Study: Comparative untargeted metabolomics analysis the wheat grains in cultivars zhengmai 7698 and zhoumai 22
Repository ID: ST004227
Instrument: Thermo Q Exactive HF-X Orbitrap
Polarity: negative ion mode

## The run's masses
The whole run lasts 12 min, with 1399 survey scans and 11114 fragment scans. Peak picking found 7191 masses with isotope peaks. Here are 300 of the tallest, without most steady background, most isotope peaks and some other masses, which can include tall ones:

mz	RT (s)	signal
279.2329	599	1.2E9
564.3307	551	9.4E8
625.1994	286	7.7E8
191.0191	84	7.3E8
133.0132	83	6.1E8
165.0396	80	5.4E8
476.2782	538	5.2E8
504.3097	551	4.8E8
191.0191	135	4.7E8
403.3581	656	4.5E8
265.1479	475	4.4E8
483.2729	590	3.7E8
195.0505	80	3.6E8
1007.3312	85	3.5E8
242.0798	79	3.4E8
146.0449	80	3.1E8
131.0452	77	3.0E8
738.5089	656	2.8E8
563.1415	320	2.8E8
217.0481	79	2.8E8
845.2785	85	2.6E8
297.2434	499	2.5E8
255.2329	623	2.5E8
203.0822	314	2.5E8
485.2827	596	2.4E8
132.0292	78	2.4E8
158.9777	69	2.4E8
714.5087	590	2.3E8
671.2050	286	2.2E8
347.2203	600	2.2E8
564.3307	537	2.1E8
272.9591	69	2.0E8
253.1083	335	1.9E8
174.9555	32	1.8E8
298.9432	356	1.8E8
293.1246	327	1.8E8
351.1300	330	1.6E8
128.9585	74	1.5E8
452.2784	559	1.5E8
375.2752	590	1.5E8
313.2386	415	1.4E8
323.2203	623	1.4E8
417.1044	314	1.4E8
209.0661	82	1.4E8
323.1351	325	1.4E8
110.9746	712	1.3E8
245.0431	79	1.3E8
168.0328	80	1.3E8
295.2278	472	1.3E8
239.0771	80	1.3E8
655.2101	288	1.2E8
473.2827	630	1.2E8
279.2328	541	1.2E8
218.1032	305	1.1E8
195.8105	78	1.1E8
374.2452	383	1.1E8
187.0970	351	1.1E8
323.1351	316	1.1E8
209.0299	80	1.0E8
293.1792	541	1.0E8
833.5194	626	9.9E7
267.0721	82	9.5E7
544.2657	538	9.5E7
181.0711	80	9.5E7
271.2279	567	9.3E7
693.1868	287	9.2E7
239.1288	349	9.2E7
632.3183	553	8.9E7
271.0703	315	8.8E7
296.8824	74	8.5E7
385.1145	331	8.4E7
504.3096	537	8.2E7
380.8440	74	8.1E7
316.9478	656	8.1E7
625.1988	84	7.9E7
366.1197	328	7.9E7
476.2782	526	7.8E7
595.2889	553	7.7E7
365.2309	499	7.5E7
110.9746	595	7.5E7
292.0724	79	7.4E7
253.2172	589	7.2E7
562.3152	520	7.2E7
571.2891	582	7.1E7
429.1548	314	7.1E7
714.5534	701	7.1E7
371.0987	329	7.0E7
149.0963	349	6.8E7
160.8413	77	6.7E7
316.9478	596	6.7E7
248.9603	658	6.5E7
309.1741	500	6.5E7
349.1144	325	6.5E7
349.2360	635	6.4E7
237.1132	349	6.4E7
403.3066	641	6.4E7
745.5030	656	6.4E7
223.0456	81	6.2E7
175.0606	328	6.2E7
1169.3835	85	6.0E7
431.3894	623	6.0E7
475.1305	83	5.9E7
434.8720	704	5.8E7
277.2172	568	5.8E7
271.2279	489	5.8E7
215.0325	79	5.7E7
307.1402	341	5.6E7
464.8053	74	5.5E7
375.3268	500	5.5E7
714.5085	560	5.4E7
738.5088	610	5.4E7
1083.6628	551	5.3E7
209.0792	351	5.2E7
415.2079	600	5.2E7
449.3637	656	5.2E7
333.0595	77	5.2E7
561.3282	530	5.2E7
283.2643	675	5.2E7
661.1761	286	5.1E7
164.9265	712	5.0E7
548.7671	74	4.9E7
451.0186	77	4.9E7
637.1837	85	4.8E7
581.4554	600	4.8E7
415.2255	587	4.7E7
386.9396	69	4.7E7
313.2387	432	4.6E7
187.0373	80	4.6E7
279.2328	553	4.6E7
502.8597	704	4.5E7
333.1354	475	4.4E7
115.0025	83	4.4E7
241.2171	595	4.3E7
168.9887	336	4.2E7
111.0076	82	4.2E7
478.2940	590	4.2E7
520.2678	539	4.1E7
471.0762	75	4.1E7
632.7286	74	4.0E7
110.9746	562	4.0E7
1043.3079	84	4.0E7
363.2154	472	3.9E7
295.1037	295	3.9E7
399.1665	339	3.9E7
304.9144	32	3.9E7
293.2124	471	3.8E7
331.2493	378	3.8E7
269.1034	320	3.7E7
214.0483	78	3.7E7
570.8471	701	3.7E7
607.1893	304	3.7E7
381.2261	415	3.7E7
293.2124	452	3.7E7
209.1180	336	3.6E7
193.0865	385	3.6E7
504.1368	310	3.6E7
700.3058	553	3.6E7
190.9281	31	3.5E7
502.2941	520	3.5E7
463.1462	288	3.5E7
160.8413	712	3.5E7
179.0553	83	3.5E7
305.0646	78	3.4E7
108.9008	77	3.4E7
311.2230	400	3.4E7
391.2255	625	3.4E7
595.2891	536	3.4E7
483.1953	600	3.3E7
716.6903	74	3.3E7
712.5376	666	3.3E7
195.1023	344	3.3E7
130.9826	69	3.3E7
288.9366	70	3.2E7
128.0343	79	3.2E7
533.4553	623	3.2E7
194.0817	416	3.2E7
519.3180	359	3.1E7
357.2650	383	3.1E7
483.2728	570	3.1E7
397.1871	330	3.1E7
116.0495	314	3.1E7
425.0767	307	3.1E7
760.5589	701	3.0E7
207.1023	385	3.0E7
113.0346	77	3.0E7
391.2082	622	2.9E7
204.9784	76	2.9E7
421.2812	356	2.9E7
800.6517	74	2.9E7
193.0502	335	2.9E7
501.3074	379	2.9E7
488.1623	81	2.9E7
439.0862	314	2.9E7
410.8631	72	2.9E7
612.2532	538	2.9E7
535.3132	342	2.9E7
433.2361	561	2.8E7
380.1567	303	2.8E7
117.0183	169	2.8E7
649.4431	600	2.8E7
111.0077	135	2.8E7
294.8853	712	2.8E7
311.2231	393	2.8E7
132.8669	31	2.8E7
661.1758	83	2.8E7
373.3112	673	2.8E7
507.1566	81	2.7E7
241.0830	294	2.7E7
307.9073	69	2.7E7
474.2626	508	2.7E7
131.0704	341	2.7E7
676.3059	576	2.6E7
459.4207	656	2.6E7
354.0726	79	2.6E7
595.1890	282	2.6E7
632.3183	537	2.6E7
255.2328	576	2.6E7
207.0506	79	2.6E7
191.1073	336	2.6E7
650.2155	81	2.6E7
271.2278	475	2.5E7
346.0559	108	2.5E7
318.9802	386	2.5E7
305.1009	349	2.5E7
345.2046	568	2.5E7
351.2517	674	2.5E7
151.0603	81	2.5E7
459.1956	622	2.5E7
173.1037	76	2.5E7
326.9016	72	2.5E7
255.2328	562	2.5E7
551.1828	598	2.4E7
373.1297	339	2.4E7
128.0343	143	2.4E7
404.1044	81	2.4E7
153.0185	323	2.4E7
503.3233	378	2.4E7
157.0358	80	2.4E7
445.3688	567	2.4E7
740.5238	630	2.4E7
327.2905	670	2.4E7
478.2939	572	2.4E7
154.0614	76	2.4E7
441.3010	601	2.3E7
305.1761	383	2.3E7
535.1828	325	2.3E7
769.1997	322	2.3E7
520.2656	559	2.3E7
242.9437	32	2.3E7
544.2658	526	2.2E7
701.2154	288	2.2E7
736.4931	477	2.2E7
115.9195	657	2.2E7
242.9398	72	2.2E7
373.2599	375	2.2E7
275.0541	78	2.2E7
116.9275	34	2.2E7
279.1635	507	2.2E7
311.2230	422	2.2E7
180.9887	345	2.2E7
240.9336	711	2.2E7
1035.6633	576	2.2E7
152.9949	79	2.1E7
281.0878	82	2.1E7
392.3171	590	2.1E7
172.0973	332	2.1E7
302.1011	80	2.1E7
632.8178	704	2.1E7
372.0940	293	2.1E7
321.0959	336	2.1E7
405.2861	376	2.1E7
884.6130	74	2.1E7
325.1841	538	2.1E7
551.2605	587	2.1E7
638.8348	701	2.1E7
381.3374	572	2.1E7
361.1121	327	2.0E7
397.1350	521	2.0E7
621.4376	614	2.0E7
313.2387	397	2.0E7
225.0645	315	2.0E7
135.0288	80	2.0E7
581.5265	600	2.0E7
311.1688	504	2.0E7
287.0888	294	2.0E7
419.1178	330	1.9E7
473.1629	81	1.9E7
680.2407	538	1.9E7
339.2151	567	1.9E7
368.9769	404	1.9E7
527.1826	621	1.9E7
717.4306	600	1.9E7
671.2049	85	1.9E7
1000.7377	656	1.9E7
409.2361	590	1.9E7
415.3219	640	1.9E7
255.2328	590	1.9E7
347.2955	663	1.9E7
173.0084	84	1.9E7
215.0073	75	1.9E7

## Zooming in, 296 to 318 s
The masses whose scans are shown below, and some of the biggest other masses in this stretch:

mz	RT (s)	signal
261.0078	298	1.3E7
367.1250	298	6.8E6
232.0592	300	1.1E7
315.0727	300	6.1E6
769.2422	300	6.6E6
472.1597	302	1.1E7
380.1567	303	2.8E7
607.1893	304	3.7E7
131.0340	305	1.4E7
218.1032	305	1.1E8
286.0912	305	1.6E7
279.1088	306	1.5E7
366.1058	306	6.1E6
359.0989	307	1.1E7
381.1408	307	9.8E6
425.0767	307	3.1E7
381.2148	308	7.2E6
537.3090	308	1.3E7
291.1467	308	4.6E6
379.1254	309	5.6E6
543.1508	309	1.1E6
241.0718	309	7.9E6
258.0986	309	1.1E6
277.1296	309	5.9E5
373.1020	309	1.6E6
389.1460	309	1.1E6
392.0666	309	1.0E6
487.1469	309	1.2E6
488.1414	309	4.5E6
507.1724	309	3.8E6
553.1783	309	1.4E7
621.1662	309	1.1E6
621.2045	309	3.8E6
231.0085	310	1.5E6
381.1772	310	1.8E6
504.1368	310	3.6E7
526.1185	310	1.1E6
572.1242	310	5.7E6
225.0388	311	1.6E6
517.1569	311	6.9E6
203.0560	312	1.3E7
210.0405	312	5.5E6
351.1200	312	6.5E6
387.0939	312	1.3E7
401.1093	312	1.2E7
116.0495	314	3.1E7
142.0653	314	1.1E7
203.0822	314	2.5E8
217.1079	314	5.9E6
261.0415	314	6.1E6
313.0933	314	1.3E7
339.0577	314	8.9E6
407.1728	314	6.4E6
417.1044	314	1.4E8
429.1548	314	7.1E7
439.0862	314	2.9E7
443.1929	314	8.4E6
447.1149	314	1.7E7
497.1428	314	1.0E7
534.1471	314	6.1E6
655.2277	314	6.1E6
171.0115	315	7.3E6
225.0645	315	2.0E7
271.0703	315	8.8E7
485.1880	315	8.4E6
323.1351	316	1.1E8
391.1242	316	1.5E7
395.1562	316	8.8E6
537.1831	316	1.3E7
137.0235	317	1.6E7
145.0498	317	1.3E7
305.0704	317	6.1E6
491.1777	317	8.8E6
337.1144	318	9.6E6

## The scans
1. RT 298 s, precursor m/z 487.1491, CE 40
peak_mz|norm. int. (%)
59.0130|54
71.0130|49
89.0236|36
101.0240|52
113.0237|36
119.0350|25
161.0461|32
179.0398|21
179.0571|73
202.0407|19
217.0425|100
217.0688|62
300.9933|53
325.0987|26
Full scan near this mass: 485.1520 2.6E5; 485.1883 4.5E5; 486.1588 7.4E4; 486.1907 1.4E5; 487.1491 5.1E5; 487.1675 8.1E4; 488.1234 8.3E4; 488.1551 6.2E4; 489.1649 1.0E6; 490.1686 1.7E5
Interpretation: Best ion formula, uncertain: C18H29O15-. The selected precursor is its M+2 isotope peak.

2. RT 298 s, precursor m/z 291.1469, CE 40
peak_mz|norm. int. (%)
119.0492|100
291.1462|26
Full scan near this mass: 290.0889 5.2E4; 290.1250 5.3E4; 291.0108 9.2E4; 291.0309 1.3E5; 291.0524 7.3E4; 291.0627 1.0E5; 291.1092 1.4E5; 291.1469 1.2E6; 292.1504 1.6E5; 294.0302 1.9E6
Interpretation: Formula candidates: C14H19N4O3- 0.19.

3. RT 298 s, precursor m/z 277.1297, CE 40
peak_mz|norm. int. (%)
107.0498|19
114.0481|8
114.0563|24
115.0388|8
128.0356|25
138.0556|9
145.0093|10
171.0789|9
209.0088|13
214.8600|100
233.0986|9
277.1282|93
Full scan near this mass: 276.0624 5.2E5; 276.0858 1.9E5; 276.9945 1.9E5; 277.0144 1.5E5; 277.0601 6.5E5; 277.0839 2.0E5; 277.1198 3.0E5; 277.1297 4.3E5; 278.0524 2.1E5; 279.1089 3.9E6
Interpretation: Best ion formula, uncertain: C12H21O7-. Another ion of the same compound would help confirm this. Much of the strong signal is not assigned to this ion. The spectrum may be mixed.

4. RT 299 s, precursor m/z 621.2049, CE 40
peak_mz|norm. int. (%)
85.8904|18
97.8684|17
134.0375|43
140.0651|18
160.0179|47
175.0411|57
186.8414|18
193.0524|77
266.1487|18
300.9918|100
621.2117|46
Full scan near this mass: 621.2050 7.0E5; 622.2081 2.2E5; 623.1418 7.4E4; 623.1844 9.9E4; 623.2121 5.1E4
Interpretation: The ion is C26H37O17-. This scan alone may not settle the call.

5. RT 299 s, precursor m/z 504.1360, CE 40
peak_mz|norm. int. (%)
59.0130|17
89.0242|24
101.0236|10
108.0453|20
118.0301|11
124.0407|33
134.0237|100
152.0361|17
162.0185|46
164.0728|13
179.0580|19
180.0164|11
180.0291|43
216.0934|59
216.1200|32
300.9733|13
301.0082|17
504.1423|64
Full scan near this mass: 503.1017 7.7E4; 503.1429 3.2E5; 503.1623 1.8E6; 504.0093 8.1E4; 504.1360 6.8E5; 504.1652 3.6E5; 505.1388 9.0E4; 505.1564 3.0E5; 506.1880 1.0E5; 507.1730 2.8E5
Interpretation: Neutral losses: C12H20O10 to 180.0291.

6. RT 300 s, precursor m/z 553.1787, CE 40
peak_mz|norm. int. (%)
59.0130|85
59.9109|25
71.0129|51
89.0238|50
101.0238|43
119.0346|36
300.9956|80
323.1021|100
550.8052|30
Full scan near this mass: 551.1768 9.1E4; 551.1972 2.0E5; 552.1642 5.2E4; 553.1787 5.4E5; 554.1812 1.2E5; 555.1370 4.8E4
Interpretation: Best ion formula, uncertain: C22H33O16-. Estimated probability 0.69.
Peaks:
- 59.0130: C2H3O2-
- 71.0129: C3H3O2-
- 89.0238: C3H5O3-
- 101.0238: C4H5O3-
- 119.0346: C4H7O4-

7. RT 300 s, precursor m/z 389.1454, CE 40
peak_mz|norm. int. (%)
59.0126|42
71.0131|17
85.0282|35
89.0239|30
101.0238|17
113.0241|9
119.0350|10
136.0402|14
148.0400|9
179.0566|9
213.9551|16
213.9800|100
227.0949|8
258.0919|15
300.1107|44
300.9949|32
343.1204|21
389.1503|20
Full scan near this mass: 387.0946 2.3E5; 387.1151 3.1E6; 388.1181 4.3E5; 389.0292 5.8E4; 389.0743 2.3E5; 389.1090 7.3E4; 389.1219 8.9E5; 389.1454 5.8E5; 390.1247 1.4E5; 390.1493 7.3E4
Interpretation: The ion is C17H25O10-. Much of the strong signal is not assigned to this ion. The spectrum may be mixed.

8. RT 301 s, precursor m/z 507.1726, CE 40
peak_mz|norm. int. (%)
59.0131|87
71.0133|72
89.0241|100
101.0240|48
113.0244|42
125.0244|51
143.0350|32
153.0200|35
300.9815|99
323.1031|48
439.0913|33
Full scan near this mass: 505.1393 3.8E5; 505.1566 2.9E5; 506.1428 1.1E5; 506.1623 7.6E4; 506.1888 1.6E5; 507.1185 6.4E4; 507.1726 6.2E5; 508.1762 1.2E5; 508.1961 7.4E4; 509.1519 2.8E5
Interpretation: Appears at about the same time as scan 6, and together they fit one molecule, C21H32O14, as [M+HCOO]- there and [M-H]- here. That would make the ion C21H31O14-.
Peaks:
- 59.0131: C2H3O2-
- 71.0133: C3H3O2-
- 89.0241: C3H5O3-
- 101.0240: C4H5O3-
- 113.0244: C5H5O3-
- 125.0244: C6H5O3-

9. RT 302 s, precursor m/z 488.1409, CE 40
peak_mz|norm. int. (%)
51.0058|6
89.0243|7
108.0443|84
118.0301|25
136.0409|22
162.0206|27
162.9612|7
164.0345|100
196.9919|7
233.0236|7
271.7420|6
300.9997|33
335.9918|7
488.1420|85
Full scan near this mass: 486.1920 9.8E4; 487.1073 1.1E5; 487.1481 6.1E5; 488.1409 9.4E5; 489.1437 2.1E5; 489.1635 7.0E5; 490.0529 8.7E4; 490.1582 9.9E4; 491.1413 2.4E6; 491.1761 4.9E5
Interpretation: Neutral losses: C12H20O10 to 164.0345.

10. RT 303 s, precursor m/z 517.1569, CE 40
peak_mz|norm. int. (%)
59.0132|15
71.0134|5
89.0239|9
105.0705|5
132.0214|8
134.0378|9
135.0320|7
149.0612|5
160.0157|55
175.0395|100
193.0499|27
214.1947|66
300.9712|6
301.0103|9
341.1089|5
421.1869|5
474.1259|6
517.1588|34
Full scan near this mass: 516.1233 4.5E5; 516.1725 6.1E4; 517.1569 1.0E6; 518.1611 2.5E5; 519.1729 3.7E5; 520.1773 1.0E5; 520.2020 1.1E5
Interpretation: The ion is C22H29O14-. Estimated probability 1.00. Class: Cinnamic acids and derivatives.
Peaks:
- 59.0132: C2H3O2-
- 71.0134: C3H3O2-
- 89.0239: C3H5O3-
- 105.0705: C8H9-
- 175.0395: C10H7O3-
- 193.0499: C10H9O4-

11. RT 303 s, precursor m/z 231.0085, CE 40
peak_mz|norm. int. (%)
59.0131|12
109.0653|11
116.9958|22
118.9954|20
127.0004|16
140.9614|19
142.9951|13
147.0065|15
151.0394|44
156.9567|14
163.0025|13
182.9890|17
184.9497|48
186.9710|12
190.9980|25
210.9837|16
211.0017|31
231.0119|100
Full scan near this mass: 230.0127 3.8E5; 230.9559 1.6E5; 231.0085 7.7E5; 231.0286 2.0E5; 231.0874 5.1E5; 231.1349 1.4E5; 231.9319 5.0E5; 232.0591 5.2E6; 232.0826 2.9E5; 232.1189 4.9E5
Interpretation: Neutral losses: HF to 211.0017. The spectrum may be mixed.

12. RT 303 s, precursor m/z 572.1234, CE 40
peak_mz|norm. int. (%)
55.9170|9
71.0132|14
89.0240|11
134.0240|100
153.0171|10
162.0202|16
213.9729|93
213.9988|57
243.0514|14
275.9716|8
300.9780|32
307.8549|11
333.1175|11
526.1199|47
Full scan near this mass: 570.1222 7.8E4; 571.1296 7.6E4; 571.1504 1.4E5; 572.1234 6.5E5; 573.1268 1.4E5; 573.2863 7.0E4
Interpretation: Best ion formula, uncertain: C21H27NNaO16-. Another ion of the same compound would help confirm this. Estimated probability 0.81.
Peaks:
- 71.0132: C3H3O2-
- 89.0240: C3H5O3-
- 134.0240: C7H4NO2-
- 243.0514: C13H9NO4-•
- 300.9780: C8H6NaO11-
- 333.1175: C14H21O9-

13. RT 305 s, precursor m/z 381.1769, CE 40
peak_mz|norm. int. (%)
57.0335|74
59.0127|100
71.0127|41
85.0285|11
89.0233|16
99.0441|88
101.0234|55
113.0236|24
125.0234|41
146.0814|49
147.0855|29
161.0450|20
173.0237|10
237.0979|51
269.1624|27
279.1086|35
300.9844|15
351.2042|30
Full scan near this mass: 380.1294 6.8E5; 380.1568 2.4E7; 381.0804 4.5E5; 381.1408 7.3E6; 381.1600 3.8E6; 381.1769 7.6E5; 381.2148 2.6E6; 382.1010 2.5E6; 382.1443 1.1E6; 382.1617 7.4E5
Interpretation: The ion is C16H29O10-. Estimated probability 0.91.
Peaks:
- 57.0335: C3H5O-
- 59.0127: C2H3O2-
- 71.0127: C3H3O2-
- 85.0285: C4H5O2-
- 89.0233: C3H5O3-
- 99.0441: C5H7O2-
- 101.0234: C4H5O3-
- 113.0236: C5H5O3-
- 125.0234: C6H5O3-
- 161.0450: C6H9O5-

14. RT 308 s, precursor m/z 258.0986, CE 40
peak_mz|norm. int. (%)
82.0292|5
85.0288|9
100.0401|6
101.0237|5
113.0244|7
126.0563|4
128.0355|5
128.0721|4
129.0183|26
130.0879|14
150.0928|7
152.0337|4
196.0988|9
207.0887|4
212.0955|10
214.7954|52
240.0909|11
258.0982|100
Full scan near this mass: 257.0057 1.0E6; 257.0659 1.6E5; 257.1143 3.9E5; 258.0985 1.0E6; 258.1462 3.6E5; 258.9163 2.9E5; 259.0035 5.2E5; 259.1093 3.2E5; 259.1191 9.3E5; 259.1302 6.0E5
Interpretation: Unassigned.

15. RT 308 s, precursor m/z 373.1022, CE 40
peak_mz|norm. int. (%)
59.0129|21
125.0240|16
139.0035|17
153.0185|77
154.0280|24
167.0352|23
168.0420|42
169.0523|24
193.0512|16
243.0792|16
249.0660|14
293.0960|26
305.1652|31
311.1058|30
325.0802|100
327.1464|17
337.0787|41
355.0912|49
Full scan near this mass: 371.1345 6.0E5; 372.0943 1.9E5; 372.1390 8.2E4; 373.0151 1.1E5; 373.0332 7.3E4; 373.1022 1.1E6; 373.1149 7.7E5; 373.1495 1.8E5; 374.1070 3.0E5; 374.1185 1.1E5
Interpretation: Best ion formula, uncertain: C16H18N2NaO7-. Another ion of the same compound would help confirm this.

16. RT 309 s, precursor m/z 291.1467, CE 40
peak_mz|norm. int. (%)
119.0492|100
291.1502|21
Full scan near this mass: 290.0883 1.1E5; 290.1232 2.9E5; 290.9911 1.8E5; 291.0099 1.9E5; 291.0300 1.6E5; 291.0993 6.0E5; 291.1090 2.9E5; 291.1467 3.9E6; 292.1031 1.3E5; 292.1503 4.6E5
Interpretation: Formula candidates: C14H19N4O3- 0.44.

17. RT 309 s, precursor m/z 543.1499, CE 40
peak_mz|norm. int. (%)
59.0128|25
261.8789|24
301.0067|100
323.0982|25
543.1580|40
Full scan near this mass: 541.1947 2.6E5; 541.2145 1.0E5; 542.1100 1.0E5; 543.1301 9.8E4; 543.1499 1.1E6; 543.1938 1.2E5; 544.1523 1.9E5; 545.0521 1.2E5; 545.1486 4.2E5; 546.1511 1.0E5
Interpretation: Elutes with scan 6, and the two masses fit one molecule, C21H32O14, as [M+HCOO]- there and [M+Cl]- here. The ion is then C21H32ClO14-.

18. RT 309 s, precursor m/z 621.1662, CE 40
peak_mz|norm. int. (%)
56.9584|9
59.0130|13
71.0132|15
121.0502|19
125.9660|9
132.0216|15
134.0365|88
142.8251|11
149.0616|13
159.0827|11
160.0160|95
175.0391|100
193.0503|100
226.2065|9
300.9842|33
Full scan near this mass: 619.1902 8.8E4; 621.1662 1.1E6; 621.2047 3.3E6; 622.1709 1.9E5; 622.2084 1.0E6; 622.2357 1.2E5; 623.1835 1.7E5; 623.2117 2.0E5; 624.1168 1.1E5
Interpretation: Appears at about the same time as scan 6, and together they fit one molecule, C21H32O14, as [M+HCOO]- there and [M+HCOO+HCOONa]- here. That would make the ion C23H34NaO18-.
Peaks:
- 59.0130: C2H3O2-
- 71.0132: C3H3O2-
- 121.0502: C4H9O4-
- 134.0365: C8H6O2-•
- 175.0391: C10H7O3-

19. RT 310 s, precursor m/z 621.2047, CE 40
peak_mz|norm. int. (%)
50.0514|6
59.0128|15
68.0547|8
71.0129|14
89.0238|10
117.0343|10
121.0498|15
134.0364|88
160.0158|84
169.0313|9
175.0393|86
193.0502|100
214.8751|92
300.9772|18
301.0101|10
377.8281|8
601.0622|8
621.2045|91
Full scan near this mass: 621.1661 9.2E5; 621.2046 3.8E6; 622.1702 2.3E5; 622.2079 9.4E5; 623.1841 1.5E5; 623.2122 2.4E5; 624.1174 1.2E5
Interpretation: No confident match or formula.

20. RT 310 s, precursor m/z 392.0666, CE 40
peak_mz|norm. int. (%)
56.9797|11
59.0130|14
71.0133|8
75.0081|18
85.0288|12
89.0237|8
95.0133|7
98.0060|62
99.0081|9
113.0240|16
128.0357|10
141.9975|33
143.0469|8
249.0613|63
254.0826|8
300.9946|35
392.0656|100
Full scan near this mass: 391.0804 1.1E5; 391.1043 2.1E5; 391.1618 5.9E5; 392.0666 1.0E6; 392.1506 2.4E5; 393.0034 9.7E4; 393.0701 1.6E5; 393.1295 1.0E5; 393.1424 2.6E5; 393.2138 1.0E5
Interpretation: No confident match or formula.

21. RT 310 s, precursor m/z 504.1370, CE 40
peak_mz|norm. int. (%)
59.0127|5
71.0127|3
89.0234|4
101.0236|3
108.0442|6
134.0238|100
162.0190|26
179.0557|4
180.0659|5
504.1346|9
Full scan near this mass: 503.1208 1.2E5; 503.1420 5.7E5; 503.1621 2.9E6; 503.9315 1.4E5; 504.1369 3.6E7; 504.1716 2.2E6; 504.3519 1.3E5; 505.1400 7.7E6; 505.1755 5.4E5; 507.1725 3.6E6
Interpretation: DIBOA + O-Hex-Hex, O=C1C(OC2OC(CO)C(OC3OC(CO)C(O)C(O)C3O)C(O)C2O)Oc2ccccc2N1O or a close isomer (C20H27NO14, [M-H]-). Estimated probability 0.97.
Candidates for C20H27NO14 [M-H]-, with the chance of each:
- 0.13 DIBOA + O-Hex-Hex, O=C1C(OC2OC(CO)C(OC3OC(CO)C(O)C(O)C3O)C(O)C2O)Oc2ccccc2N1O
- 0.06 O=C1C(OC2OC(CO)C(O)C(OC3OC(CO)C(O)C(O)C3O)C2O)Oc2ccccc2N1O (in silico)
- 0.81 other
Peaks:
- 59.0127: C2H3O2-
- 89.0234: C3H5O3-
- 108.0442: C6H6NO-
- 134.0238: C7H4NO2-
- 180.0659: C9H10NO3-
- 504.1346: C20H26NO14- (precursor)

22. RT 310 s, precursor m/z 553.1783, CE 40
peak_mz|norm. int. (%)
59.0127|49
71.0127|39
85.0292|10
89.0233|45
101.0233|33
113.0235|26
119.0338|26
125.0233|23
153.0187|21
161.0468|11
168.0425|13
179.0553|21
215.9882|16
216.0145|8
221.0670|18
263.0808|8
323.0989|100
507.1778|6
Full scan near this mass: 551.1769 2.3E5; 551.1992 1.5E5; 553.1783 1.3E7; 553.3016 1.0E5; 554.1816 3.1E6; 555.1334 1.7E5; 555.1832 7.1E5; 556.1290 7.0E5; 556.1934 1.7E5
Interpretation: The ion is C22H33O16-. Estimated probability 0.99.
Peaks:
- 59.0127: C2H3O2-
- 71.0127: C3H3O2-
- 85.0292: C4H5O2-
- 89.0233: C3H5O3-
- 101.0233: C4H5O3-
- 113.0235: C5H5O3-
- 119.0338: C4H7O4-
- 125.0233: C6H5O3-
- 153.0187: C7H5O4-
- 179.0553: C6H11O6-

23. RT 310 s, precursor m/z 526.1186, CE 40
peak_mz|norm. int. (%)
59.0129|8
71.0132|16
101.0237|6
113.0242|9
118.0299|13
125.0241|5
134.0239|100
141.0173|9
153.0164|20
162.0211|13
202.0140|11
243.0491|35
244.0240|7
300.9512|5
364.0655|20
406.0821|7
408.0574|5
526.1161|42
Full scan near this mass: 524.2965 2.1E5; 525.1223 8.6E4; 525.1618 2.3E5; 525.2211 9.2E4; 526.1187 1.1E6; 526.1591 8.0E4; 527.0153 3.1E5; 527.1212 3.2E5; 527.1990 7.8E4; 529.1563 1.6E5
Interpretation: Comes out with scan 21, and together they fit one molecule, C20H27NO14, as [M-H]- there and [M+Na-2H]- here. Likely DIBOA + O-Hex-Hex, O=C1C(OC2OC(CO)C(OC3OC(CO)C(O)C(O)C3O)C(O)C2O)Oc2ccccc2N1O or a close isomer (C20H27NO14, [M+Na-2H]-). Another ion of the same compound would help confirm this. Estimated probability 0.89.
Peaks:
- 59.0129: C2H3O2-
- 71.0132: C3H3O2-
- 101.0237: C4H5O3-
- 113.0242: C5H5O3-
- 118.0299: C7H4NO-
- 125.0241: C6H5O3-
- 134.0239: C7H4NO2-
- 141.0173: C6H5O4-
- 153.0164: C5H6NaO4-
- 243.0491: C10H11O7-
- 364.0655: C16H14NO9-
- 526.1161: C20H25NNaO14- (precursor)

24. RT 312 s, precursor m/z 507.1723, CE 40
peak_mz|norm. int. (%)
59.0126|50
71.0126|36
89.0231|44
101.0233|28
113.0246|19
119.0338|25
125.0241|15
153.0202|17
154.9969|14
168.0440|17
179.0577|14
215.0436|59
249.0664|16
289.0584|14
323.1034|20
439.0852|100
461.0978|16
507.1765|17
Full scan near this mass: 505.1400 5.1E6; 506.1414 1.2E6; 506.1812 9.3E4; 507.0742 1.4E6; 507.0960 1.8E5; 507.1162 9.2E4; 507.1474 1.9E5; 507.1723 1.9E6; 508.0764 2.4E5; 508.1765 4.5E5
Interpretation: This mass peaks at the same time as that of scan 6, and the two masses fit one molecule, C21H32O14, as [M+HCOO]- there and [M-H]- here. Going by this scan only: Best ion formula, uncertain: C19H32NaO14-. Another ion of the same compound would help confirm this. The spectrum may be mixed.

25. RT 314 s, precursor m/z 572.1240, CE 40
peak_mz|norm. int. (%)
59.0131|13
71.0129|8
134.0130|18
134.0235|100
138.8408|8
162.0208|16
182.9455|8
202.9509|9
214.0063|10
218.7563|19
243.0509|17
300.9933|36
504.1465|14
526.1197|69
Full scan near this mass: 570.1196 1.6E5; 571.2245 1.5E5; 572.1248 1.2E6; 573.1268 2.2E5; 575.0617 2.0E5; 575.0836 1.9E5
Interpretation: Appears at about the same time as scan 21, and together they fit one molecule, C20H27NO14, as [M-H]- there and [M-H+HCOONa]- here. So this ion is probably C21H27NNaO16-.
Peaks:
- 59.0131: C2H3O2-
- 71.0129: C3H3O2-
- 134.0235: C7H4NO2-
- 243.0509: C13H9NO4-•

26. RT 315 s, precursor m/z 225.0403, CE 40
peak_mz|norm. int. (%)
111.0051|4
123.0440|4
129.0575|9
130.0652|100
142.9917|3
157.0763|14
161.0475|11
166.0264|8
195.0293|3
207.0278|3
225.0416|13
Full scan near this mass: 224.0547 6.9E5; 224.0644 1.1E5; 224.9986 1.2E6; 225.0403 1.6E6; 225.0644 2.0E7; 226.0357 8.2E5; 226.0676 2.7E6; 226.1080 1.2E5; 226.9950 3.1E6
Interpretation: The ion is C10H9O6-. Another ion of the same compound would help confirm this. The spectrum may be mixed.

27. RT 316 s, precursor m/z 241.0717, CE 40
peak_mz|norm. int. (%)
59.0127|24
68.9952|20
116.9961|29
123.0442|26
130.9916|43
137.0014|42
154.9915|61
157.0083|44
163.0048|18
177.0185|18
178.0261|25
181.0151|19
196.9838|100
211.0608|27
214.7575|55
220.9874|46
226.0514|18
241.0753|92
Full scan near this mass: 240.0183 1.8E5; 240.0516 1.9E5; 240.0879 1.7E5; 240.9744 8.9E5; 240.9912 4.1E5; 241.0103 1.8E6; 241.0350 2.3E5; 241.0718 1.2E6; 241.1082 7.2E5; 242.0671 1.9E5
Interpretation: No confident match or formula. The spectrum may be mixed.

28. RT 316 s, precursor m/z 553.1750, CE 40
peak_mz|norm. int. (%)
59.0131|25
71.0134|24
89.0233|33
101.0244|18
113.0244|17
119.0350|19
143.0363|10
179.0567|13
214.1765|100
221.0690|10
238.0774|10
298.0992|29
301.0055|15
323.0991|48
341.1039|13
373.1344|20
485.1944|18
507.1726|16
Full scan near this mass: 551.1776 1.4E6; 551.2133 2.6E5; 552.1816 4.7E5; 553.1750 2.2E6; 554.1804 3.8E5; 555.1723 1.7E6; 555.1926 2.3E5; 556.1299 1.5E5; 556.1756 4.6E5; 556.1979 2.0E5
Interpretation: Best ion formula, uncertain: C22H33O16-. This scan alone may not settle the call.

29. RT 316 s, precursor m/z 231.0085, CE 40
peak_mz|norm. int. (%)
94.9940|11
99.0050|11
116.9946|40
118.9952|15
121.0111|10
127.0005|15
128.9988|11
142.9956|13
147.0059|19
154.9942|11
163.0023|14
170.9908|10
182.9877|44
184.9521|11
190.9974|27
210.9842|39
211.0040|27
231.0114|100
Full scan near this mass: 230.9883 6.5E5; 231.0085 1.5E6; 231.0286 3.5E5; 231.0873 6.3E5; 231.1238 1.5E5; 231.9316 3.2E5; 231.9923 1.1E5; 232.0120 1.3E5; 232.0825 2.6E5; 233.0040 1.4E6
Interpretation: Unknown. The spectrum may be mixed.

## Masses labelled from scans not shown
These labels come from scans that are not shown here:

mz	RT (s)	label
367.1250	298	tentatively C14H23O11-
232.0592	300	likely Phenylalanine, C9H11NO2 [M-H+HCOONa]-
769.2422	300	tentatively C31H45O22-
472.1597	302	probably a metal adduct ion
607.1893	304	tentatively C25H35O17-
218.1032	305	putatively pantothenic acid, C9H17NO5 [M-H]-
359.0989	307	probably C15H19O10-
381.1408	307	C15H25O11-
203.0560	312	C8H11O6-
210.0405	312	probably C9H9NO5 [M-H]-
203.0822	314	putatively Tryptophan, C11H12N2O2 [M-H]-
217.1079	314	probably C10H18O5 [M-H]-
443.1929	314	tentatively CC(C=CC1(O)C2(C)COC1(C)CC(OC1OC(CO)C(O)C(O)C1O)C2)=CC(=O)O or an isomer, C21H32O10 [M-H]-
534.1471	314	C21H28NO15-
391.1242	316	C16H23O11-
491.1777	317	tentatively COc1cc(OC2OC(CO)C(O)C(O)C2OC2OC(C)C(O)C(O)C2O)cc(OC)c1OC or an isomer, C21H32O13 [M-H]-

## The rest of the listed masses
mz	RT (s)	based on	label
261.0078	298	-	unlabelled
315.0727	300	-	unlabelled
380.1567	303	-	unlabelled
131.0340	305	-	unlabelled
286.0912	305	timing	probably [M-H+HCOONa]- of the molecule that gives 218.1032 (putatively pantothenic acid)
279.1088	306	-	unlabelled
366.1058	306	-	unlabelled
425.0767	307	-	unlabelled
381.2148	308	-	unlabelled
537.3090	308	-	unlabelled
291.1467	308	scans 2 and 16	unlabelled
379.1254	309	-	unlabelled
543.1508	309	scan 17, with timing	probably [M+Cl]- of the molecule that gives 553.1783 (tentatively C21H32O14)
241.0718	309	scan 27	unlabelled
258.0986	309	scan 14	unlabelled
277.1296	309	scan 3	tentatively C12H21O7- (the spectrum may be mixed)
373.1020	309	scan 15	tentatively C16H18N2NaO7-
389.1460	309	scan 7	probably C17H25O10- (the spectrum may be mixed)
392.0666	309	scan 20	unlabelled
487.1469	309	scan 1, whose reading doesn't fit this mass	unlabelled
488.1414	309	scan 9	unlabelled
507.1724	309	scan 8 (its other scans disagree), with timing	probably [M-H]- of the molecule that gives 553.1783 (tentatively C21H32O14)
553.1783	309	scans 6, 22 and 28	tentatively C22H33O16-, which with 507.1724, 543.1508 and 621.1662 fits [M+HCOO]- of C21H32O14
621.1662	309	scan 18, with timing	probably [M+HCOO+HCOONa]- of the molecule that gives 553.1783 (tentatively C21H32O14)
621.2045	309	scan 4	probably C26H37O17-
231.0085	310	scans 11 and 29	unlabelled
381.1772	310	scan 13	C16H29O10-
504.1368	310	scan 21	DIBOA + O-Hex-Hex or an isomer, C20H27NO14 [M-H]-
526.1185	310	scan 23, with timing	probably [M+Na-2H]- of the molecule that gives 504.1368 (DIBOA + O-Hex-Hex or an isomer)
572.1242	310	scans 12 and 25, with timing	probably [M-H+HCOONa]- of the molecule that gives 504.1368 (DIBOA + O-Hex-Hex or an isomer)
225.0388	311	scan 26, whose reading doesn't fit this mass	unlabelled
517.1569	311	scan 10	C22H29O14-
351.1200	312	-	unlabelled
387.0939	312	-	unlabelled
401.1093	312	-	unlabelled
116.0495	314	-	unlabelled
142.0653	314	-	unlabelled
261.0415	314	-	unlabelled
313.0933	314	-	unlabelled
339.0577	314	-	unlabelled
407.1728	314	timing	probably [2M-H]- of the molecule that gives 203.0822 (putatively Tryptophan)
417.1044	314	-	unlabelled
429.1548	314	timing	probably [2M+Na-2H]- of the molecule that gives 203.0822 (putatively Tryptophan)
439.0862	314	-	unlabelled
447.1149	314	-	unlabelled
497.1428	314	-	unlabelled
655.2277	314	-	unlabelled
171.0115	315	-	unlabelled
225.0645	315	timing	probably [M+Na-2H]- of the molecule that gives 203.0822 (putatively Tryptophan)
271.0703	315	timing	probably [M-H+HCOONa]- of the molecule that gives 203.0822 (putatively Tryptophan)
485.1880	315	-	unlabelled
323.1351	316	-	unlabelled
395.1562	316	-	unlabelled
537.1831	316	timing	probably [M+HCOO]- of the molecule that gives 491.1777 (C21H32O13)
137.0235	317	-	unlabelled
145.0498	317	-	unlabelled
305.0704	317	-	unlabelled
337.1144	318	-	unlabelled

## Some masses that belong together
- At 305 s, 2 masses probably come from one molecule, putatively pantothenic acid (C9H17NO5): 218.1032 [M-H]- and 286.0912 [M-H+HCOONa]-.
- At 309 s, 4 masses probably come from one molecule, C21H32O14: 553.1783 [M+HCOO]-, 507.1724 [M-H]-, 543.1508 [M+Cl]- and 621.1662 [M+HCOO+HCOONa]-.
- At 310 s, 3 masses probably come from one molecule, DIBOA + O-Hex-Hex or an isomer (C20H27NO14): 504.1368 [M-H]-, 526.1185 [M+Na-2H]- and 572.1242 [M-H+HCOONa]-.
- At 314 s, 5 masses probably come from one molecule, putatively Tryptophan (C11H12N2O2): 203.0822 [M-H]-, 225.0645 [M+Na-2H]-, 271.0703 [M-H+HCOONa]-, 407.1728 [2M-H]- and 429.1548 [2M+Na-2H]-.
- At 317 s, 2 masses probably come from one molecule, tentatively COc1cc(OC2OC(CO)C(O)C(O)C2OC2OC(C)C(O)C(O)C2O)cc(OC)c1OC or an isomer (C21H32O13): 491.1777 [M-H]- and 537.1831 [M+HCOO]-.